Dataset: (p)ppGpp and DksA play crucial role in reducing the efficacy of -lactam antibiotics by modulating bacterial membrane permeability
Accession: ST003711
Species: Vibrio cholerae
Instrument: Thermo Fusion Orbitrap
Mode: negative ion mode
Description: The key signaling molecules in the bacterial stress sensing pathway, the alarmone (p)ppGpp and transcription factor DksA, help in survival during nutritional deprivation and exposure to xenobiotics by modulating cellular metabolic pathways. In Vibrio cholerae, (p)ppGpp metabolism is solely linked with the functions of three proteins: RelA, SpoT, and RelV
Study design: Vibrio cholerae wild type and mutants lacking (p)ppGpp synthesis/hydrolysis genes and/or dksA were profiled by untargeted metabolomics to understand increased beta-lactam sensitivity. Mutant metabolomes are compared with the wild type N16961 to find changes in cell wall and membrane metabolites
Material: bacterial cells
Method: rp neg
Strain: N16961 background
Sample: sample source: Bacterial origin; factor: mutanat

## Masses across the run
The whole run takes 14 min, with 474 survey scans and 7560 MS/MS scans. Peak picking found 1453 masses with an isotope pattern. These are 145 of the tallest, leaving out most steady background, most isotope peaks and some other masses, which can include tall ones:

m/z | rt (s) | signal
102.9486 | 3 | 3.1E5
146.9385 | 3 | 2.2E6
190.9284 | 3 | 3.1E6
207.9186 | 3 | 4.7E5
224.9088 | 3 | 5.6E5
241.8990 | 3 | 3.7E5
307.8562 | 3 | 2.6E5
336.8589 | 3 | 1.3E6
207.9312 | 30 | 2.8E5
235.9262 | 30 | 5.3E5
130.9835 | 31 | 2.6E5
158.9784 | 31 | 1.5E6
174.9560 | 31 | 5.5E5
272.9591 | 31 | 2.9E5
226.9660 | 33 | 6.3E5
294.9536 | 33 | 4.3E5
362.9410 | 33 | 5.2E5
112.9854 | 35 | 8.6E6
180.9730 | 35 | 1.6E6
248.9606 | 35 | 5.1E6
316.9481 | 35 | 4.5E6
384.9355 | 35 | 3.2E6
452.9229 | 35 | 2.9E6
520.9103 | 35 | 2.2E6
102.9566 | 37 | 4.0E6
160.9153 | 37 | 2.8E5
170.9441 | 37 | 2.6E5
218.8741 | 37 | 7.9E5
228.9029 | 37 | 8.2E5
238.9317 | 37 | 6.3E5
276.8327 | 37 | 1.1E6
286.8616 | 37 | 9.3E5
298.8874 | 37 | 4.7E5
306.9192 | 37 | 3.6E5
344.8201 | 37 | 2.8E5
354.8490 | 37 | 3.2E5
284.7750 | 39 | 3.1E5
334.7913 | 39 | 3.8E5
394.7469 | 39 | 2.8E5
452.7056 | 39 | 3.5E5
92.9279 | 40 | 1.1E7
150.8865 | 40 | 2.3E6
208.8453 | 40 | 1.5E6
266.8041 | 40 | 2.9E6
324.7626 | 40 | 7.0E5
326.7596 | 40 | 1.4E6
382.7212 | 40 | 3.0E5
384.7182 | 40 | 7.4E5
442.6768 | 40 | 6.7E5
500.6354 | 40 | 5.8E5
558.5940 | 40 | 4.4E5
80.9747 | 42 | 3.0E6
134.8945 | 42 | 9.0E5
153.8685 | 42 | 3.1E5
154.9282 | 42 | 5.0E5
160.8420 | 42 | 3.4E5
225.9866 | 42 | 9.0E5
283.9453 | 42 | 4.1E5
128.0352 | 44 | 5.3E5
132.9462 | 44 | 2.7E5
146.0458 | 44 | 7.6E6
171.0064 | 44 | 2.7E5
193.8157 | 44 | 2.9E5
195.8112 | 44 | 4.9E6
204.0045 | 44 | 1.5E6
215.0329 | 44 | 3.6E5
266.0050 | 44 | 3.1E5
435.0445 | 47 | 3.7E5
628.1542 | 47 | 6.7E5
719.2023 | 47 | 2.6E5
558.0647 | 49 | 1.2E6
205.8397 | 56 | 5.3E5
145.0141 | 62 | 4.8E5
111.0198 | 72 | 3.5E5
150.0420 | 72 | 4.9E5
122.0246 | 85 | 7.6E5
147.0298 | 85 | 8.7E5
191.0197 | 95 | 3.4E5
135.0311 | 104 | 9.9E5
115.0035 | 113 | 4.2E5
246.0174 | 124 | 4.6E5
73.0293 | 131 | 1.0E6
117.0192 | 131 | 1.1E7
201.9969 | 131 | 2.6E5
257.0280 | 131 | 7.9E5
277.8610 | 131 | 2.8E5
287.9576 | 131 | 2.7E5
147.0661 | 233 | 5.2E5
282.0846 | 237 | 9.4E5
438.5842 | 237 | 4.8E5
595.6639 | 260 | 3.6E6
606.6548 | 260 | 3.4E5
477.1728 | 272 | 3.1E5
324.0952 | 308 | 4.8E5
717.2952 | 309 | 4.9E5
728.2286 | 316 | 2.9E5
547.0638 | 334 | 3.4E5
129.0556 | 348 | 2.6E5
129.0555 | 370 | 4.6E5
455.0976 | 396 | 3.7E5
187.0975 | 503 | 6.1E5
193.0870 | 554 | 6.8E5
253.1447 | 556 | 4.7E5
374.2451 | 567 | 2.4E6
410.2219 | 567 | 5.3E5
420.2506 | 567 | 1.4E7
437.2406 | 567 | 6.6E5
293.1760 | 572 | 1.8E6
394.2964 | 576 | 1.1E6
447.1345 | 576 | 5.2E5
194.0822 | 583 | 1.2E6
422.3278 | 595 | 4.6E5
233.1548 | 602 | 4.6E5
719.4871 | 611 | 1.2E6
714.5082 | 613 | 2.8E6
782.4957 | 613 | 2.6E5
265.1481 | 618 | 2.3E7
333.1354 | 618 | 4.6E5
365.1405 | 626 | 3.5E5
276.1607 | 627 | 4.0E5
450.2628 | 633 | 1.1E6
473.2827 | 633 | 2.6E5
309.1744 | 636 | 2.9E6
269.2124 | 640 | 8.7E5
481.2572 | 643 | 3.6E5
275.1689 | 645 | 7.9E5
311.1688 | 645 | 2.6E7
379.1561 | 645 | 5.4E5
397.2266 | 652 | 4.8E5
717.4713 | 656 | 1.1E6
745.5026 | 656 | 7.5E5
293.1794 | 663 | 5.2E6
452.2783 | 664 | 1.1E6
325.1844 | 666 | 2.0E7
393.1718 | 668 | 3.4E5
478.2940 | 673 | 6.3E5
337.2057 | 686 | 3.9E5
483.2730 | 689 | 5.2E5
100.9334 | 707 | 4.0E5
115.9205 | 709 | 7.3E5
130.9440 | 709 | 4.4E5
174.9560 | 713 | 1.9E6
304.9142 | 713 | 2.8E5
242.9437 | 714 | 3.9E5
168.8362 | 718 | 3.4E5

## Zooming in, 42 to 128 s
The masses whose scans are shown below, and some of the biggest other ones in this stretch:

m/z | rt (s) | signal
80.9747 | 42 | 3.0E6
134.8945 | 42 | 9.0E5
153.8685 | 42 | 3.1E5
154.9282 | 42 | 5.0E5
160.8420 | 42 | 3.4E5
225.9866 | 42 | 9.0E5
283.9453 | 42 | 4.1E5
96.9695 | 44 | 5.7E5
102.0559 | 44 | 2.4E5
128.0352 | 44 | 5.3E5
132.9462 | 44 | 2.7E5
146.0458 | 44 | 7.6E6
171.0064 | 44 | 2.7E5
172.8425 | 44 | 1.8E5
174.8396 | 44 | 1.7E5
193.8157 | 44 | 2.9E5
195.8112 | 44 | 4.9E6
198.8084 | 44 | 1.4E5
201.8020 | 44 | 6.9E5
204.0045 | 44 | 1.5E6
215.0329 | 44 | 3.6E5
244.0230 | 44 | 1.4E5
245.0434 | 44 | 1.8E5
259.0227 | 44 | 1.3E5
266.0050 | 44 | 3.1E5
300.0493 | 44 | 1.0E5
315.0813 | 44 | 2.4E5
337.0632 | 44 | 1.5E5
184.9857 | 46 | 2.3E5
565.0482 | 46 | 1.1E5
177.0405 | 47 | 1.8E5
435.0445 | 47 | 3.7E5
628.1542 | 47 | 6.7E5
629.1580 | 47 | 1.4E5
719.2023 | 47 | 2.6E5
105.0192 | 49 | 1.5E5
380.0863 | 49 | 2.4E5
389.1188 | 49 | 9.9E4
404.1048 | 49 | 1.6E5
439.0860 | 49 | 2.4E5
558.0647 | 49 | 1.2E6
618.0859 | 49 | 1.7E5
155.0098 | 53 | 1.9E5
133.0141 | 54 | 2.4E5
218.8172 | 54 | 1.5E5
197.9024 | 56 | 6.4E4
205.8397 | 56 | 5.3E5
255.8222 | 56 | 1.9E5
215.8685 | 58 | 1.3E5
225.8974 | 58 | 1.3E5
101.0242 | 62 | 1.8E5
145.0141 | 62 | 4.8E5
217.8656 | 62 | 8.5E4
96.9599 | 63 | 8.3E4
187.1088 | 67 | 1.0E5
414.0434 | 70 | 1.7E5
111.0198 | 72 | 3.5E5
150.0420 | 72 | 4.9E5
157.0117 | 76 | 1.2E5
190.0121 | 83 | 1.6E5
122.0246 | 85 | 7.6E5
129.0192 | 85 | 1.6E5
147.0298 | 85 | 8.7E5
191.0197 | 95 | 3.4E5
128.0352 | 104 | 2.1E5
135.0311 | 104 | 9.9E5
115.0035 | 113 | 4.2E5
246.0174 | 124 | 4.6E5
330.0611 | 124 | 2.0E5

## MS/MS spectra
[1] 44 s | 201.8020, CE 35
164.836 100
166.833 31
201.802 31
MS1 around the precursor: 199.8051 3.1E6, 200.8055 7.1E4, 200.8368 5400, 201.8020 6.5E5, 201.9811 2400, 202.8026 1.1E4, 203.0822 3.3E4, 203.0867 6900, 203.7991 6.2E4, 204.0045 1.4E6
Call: Likely inorganic or metal-containing ion. A better scan would help confirm this. Estimated probability 0.78.

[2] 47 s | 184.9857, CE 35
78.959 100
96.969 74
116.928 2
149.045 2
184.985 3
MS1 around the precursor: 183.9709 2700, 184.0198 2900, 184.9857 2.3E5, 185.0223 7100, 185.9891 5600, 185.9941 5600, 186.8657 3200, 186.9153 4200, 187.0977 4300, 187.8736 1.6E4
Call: [M-H]- of C3H7O7P; a weak lead is 2-phosphoglyceric acid, O=C(O)C(CO)OP(=O)(O)O or something close to it. Estimated probability 0.53.
Assigned peaks:
- 184.985: C3H6O7P- precursor
- 96.969: H2O4P-
- 78.959: O3P-

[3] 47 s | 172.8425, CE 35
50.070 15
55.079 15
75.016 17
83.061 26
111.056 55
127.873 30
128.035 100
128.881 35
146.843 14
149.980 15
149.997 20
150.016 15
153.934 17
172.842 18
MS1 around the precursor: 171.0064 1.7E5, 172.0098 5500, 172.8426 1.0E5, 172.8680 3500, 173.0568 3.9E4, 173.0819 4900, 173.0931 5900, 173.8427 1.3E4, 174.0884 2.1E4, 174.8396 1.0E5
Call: No confident formula. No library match.

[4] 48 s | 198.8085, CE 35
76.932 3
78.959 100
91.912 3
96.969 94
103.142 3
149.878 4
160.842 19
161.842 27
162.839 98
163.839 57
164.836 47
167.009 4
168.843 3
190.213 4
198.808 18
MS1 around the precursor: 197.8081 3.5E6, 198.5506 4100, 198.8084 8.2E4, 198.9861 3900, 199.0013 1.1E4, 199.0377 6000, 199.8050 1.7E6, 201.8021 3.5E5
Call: Likely inorganic or metal-containing ion. Estimated probability 0.80.

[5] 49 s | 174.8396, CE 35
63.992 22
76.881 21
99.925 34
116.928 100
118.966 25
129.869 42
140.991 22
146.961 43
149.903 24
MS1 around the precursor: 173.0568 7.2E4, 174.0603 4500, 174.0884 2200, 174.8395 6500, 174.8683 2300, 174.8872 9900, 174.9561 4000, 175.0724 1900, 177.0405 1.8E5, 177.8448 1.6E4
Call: Likely inorganic or metal-containing ion. Estimated probability 0.65. The spectrum may be mixed.

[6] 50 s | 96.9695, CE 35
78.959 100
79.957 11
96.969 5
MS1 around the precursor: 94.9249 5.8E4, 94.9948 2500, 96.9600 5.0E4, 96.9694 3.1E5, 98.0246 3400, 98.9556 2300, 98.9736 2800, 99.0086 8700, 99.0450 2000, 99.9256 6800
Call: Ion formula H2O4P-; adduct and structure open. Possibly formed in the source. Estimated probability 0.93.
Assigned peaks:
- 96.969: H2O4P- precursor
- 78.959: O3P-

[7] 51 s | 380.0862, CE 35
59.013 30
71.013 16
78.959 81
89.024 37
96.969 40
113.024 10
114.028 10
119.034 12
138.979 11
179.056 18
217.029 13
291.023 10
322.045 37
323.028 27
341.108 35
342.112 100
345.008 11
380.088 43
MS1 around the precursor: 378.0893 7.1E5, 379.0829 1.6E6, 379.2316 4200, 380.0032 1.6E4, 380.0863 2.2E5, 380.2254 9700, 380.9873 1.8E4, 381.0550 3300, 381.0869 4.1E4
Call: No confident formula. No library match.

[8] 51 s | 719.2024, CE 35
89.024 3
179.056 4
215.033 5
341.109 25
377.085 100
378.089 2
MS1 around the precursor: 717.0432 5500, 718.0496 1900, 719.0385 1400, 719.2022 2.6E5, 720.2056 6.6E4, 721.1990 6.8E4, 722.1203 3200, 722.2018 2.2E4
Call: Tentative formulas, best first: C24H44ClO22- 0.34. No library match.

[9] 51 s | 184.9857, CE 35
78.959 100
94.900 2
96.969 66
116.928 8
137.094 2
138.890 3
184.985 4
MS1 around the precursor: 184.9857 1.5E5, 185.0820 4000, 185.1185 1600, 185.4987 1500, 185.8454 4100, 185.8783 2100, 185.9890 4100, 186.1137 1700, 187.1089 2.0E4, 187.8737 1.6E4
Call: Ion C3H6O7P-, likely [M-H]- of C3H7O7P; structure open. Estimated probability 0.98.
Assigned peaks:
- 184.985: C3H6O7P- precursor
- 96.969: H2O4P-
- 78.959: O3P-
Ranked candidates for C3H7O7P [M-H]-:
- 0.34 2-phosphoglyceric acid, O=C(O)C(CO)OP(=O)(O)O
- 0.30 3-phosphoglyceric acid, O=C(O)C(O)COP(=O)(O)O
- 0.04 phosphono 2,3-dihydroxypropanoate, O=C(OP(=O)(O)O)C(O)CO
- 0.32 none of these

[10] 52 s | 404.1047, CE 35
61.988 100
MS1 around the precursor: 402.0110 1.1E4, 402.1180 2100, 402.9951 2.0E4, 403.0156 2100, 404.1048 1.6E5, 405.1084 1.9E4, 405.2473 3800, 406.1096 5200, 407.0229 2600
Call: Tentative formulas, best first: C12H22NO14- 0.87. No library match.

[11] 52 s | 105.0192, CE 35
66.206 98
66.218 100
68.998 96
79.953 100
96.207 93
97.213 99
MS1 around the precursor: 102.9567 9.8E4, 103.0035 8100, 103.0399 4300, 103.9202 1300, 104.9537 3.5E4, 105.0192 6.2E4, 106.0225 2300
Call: Ion formula C3H5O4-; adduct and structure open. Possibly formed in the source. Much of the strong signal is not assigned to this ion.

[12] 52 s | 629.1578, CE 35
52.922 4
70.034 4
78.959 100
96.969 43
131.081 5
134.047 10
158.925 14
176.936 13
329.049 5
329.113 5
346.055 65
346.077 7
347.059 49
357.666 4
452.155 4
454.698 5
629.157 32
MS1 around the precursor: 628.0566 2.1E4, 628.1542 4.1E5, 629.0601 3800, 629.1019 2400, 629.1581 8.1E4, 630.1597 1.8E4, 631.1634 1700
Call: Ion C19H32N7O13P2-, likely [M-H]- of C19H33N7O13P2; structure open. Estimated probability 0.90. Likely class: Purine nucleotides. What was isolated is the M+1 isotope of that ion.

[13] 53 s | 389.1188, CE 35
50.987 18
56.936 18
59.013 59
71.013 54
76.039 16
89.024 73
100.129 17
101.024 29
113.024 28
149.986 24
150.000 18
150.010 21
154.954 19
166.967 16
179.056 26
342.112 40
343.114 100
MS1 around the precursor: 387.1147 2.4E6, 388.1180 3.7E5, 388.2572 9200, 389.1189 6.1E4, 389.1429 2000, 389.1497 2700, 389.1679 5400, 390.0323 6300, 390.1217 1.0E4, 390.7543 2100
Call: Mass differences fit CH2O2 to 343.114. No confident formula. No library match.

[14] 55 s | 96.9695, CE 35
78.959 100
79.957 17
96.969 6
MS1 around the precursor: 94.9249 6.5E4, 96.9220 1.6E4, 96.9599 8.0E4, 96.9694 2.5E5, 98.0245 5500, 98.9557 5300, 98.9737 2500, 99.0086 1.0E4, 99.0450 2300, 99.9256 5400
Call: Ion formula H2O4P-; adduct and structure open. Possibly formed in the source. Estimated probability 0.95.
Assigned peaks:
- 96.969: H2O4P- precursor
- 78.959: O3P-

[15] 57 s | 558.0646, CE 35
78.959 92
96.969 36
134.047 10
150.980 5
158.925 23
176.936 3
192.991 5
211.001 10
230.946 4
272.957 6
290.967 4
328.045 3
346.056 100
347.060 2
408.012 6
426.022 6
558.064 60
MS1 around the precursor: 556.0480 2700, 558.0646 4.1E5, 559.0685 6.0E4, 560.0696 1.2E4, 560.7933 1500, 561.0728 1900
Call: Level 2: Adenosine 5'-diphosphoribose | C15H23N5O14P2 | [M-H]- | Nc1ncnc2c1ncn2C1OC(COP(=O)(O)OP(=O)(O)OCC2OC(O)C(O)C2O)C(O)C1O The spectrum does not separate it from Nc1ncnc2c1ncn2C1OC(COP(=O)(O)OP(=O)(O)OCC(O)C(O)C(O)C=O)C(O)C1O.
Assigned peaks:
- 558.064: C15H22N5O14P2- precursor
- 426.022: C10H14N5O10P2-
- 408.012: C10H12N5O9P2-
- 346.056: C10H13N5O7P-
- 328.045: C10H11N5O6P-
- 290.967: C5H9O10P2-
- 272.957: C5H7O9P2-
- 230.946: C3H5O8P2-
- 211.001: C5H8O7P-
- 192.991: C5H6O6P-
- 150.980: C3H4O5P-
- 134.047: C5H4N5-
- 96.969: H2O4P-
- 78.959: O3P-

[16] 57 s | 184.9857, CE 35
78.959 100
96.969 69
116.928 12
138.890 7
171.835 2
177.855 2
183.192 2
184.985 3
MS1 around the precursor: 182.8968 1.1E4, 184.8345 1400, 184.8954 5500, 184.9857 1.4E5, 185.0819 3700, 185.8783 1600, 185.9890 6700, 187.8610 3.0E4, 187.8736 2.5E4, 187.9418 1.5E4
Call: Ion C3H6O7P-, likely [M-H]- of C3H7O7P; structure open. Estimated probability 0.98.
Assigned peaks:
- 184.985: C3H6O7P- precursor
- 96.969: H2O4P-
- 78.959: O3P-
Ranked candidates for C3H7O7P [M-H]-:
- 0.34 2-phosphoglyceric acid, O=C(O)C(CO)OP(=O)(O)O
- 0.30 3-phosphoglyceric acid, O=C(O)C(O)COP(=O)(O)O
- 0.04 phosphono 2,3-dihydroxypropanoate, O=C(OP(=O)(O)O)C(O)CO
- 0.32 none of these

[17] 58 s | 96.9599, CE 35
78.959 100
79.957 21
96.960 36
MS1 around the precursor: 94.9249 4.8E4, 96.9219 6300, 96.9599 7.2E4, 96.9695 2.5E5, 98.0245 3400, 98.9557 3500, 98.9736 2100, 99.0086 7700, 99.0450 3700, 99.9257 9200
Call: Likely inorganic or metal-containing ion. Estimated probability 0.65. The spectrum may be mixed.

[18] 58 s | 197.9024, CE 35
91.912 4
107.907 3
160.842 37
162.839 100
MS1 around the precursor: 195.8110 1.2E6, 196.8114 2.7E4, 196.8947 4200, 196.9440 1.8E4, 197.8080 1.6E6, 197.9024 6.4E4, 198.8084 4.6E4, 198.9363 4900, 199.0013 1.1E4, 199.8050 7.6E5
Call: Likely inorganic or metal-containing ion. Estimated probability 0.80. The spectrum may be mixed.

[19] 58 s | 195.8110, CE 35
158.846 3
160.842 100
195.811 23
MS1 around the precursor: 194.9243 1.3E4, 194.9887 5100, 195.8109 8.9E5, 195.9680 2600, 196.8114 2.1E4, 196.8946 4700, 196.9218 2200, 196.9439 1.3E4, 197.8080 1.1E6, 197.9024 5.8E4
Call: Likely inorganic or metal-containing ion. Estimated probability 0.80.

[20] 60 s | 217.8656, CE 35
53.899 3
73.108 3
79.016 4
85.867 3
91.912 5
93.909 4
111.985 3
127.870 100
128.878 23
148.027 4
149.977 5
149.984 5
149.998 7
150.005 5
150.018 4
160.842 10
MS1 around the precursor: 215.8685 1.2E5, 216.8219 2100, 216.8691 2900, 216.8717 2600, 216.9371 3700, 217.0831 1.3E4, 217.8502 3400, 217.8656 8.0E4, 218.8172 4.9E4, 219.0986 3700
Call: Likely inorganic or metal-containing ion. Estimated probability 0.80.

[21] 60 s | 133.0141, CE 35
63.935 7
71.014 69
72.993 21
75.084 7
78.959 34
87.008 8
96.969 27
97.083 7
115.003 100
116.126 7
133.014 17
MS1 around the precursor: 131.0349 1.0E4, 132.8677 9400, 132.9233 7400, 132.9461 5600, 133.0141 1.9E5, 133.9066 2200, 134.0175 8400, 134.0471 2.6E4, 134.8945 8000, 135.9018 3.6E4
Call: Ion formula C4H5O5-; adduct and structure open. Estimated probability 1.00.
Assigned peaks:
- 133.014: C4H5O5- precursor
- 115.003: C4H3O4-
- 87.008: C3H3O3-
- 72.993: C2HO3-
- 71.014: C3H3O2-

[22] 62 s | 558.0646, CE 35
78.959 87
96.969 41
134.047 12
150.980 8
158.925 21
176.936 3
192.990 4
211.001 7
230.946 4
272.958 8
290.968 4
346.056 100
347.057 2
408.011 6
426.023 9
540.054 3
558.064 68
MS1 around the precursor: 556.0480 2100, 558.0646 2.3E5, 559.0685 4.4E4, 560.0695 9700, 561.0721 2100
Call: [M-H]-, C15H23N5O14P2, Nc1ncnc2c1ncn2C1OC(COP(=O)(O)OP(=O)(O)OCC2OC(O)C(O)C2O)C(O)C1O, Adenosine 5'-diphosphoribose [level 2] Ambiguous: Nc1ncnc2c1ncn2C1OC(COP(=O)(O)OP(=O)(O)OCC(O)C(O)C(O)C=O)C(O)C1O fits too.
Assigned peaks:
- 558.064: C15H22N5O14P2- precursor
- 408.011: C10H12N5O9P2-
- 346.056: C10H13N5O7P-
- 230.946: C3H5O8P2-
- 211.001: C5H8O7P-
- 192.990: C5H6O6P-
- 150.980: C3H4O5P-
- 134.047: C5H4N5-
- 96.969: H2O4P-
- 78.959: O3P-

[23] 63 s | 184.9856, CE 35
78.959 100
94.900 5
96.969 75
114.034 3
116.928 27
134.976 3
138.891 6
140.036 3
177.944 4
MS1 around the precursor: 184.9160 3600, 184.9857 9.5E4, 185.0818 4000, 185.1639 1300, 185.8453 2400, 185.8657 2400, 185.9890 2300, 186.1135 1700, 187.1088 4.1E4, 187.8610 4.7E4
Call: Ion C3H6O7P-, likely [M-H]- of C3H7O7P; structure open. Estimated probability 0.98.
Assigned peaks:
- 96.969: H2O4P-
- 78.959: O3P-
Ranked candidates for C3H7O7P [M-H]-:
- 0.34 2-phosphoglyceric acid, O=C(O)C(CO)OP(=O)(O)O
- 0.30 3-phosphoglyceric acid, O=C(O)C(O)COP(=O)(O)O
- 0.04 phosphono 2,3-dihydroxypropanoate, O=C(OP(=O)(O)O)C(O)CO
- 0.32 none of these

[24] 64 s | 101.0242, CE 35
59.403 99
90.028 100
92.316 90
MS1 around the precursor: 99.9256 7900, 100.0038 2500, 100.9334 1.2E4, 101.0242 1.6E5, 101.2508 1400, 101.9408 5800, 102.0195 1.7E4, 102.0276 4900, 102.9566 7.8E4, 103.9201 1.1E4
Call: Ion formula probably C4H5O3-. Possibly formed in the source. Much of the strong signal is not assigned to this ion.

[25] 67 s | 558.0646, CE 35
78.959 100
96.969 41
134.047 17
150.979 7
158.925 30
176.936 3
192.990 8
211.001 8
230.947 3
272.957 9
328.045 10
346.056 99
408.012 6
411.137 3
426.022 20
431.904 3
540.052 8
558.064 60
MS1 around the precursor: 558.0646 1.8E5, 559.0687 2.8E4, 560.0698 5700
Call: Level 2: Adenosine 5'-diphosphoribose | C15H23N5O14P2 | [M-H]- | C1(n2cnc3c(N)ncnc32)OC(COP(=O)(O)OP(=O)(O)OCC2OC(O)C(O)C2O)C(O)C1O Alternative with the same formula: Nc1ncnc2c1ncn2C1OC(COP(=O)(O)OP(=O)(O)OCC(O)C(O)C(O)C=O)C(O)C1O.
Assigned peaks:
- 558.064: C15H22N5O14P2- precursor
- 426.022: C10H14N5O10P2-
- 346.056: C10H13N5O7P-
- 328.045: C10H11N5O6P-
- 272.957: C5H7O9P2-
- 211.001: C5H8O7P-
- 192.990: C5H6O6P-
- 150.979: C3H4O5P-
- 134.047: C5H4N5-
- 96.969: H2O4P-
- 78.959: O3P-

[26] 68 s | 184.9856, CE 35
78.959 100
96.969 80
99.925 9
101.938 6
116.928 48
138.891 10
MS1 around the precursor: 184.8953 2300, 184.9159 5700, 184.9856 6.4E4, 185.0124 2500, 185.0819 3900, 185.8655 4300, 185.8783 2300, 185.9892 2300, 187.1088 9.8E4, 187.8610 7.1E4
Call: Ion C3H6O7P-, likely [M-H]- of C3H7O7P; structure open. Estimated probability 0.99.
Assigned peaks:
- 96.969: H2O4P-
- 78.959: O3P-
Ranked candidates for C3H7O7P [M-H]-:
- 0.34 2-phosphoglyceric acid, O=C(O)C(CO)OP(=O)(O)O
- 0.30 3-phosphoglyceric acid, O=C(O)C(O)COP(=O)(O)O
- 0.04 phosphono 2,3-dihydroxypropanoate, O=C(OP(=O)(O)O)C(O)CO
- 0.32 none of these

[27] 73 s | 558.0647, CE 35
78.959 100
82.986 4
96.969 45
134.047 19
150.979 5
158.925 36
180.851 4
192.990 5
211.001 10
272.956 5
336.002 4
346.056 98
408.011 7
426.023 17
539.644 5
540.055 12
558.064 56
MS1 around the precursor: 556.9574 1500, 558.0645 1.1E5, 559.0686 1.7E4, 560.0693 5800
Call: [M-H]- of Adenosine 5'-diphosphoribose (C15H23N5O14P2); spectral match. Nc1ncnc2c1ncn2C1OC(COP(=O)(O)OP(=O)(O)OCC2OC(O)C(O)C2O)C(O)C1O Could also be Nc1ncnc2c1ncn2C1OC(COP(=O)(O)OP(=O)(O)OCC(O)C(O)C(O)C=O)C(O)C1O.
Assigned peaks:
- 558.064: C15H22N5O14P2- precursor
- 408.011: C10H12N5O9P2-
- 346.056: C10H13N5O7P-
- 272.956: C5H7O9P2-
- 211.001: C5H8O7P-
- 192.990: C5H6O6P-
- 150.979: C3H4O5P-
- 134.047: C5H4N5-
- 96.969: H2O4P-
- 78.959: O3P-

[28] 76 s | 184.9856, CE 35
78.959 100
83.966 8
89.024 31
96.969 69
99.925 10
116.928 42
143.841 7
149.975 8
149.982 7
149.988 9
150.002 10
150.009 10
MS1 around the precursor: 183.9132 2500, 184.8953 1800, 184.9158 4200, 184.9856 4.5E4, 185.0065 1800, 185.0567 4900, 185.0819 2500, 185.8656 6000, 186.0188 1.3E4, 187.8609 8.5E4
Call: Ion C3H6O7P-, likely [M-H]- of C3H7O7P; structure open. Estimated probability 0.96.
Assigned peaks:
- 96.969: H2O4P-
- 89.024: C3H5O3-
- 78.959: O3P-
Ranked candidates for C3H7O7P [M-H]-:
- 0.33 2-phosphoglyceric acid, O=C(O)C(CO)OP(=O)(O)O
- 0.30 3-phosphoglyceric acid, O=C(O)C(O)COP(=O)(O)O
- 0.04 phosphono 2,3-dihydroxypropanoate, O=C(OP(=O)(O)O)C(O)CO
- 0.33 none of these

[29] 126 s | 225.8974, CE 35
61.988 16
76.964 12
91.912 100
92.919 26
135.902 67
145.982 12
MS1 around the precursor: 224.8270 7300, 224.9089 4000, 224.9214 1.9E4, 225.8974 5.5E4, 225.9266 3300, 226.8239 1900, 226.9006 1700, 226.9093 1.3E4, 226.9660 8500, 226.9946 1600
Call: Likely inorganic or metal-containing ion. Estimated probability 0.80.

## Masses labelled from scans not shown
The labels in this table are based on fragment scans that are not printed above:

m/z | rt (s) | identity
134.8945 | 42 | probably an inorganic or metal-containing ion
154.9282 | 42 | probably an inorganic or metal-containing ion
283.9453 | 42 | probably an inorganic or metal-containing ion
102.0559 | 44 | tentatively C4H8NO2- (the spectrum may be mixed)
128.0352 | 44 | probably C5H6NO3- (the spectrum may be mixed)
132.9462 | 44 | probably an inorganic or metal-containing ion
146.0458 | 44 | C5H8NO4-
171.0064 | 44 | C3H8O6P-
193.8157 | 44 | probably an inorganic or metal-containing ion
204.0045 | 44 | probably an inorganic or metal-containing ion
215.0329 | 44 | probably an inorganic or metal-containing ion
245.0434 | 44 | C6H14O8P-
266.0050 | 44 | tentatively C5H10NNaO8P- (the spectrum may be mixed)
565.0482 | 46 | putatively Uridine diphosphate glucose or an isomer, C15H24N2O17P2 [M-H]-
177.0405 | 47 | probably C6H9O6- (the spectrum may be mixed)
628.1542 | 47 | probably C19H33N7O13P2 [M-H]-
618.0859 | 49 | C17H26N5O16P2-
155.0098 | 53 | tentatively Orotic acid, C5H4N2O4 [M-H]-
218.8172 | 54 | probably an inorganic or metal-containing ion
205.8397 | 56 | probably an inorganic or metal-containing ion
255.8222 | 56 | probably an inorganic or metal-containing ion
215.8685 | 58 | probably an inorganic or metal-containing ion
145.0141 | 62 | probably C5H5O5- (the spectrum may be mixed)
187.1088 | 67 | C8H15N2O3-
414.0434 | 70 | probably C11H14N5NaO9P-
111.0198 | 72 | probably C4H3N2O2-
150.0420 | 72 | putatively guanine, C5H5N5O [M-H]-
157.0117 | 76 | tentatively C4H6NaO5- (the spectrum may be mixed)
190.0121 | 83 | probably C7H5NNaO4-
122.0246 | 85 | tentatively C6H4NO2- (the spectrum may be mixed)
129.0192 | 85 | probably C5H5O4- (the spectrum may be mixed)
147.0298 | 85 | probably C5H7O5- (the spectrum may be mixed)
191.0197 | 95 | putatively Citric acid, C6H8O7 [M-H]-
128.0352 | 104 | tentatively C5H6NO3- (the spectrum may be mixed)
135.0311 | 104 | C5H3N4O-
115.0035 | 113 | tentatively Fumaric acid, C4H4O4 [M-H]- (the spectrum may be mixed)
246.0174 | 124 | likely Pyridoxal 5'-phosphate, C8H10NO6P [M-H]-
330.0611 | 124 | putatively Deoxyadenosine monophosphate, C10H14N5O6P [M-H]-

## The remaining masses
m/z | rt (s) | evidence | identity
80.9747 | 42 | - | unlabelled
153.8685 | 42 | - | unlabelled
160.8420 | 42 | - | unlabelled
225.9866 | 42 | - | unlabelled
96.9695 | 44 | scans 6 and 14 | probably H2O4P-
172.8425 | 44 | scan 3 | unlabelled
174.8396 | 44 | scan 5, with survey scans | probably an isotope peak of 172.8425
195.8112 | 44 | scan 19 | probably an inorganic or metal-containing ion
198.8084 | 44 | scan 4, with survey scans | probably an isotope peak of 195.8112
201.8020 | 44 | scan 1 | probably an inorganic or metal-containing ion
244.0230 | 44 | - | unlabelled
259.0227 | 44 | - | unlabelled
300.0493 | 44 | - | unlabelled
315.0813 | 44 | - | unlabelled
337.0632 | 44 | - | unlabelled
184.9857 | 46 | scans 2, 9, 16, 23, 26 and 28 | tentatively 2-phosphoglyceric acid or an isomer, C3H7O7P [M-H]-
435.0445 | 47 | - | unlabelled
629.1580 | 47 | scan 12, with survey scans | probably an isotope peak of 628.1542
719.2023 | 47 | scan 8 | unlabelled
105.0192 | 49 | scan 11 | probably C3H5O4- (the spectrum may be mixed)
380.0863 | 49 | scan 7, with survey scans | probably an isotope peak of 377.0860
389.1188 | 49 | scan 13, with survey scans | probably an isotope peak of 387.1146
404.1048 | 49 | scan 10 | unlabelled
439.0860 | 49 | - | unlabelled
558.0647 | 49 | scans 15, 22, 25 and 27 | putatively Adenosine 5'-diphosphoribose or an isomer, C15H23N5O14P2 [M-H]-
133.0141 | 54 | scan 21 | C4H5O5-
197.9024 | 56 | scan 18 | probably an inorganic or metal-containing ion
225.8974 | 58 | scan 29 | probably an inorganic or metal-containing ion
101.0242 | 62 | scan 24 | tentatively C4H5O3- (the spectrum may be mixed)
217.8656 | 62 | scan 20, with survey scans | probably an isotope peak of 215.8685
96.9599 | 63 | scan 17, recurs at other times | probably an inorganic or metal-containing ion (perhaps background, or a peak's tail)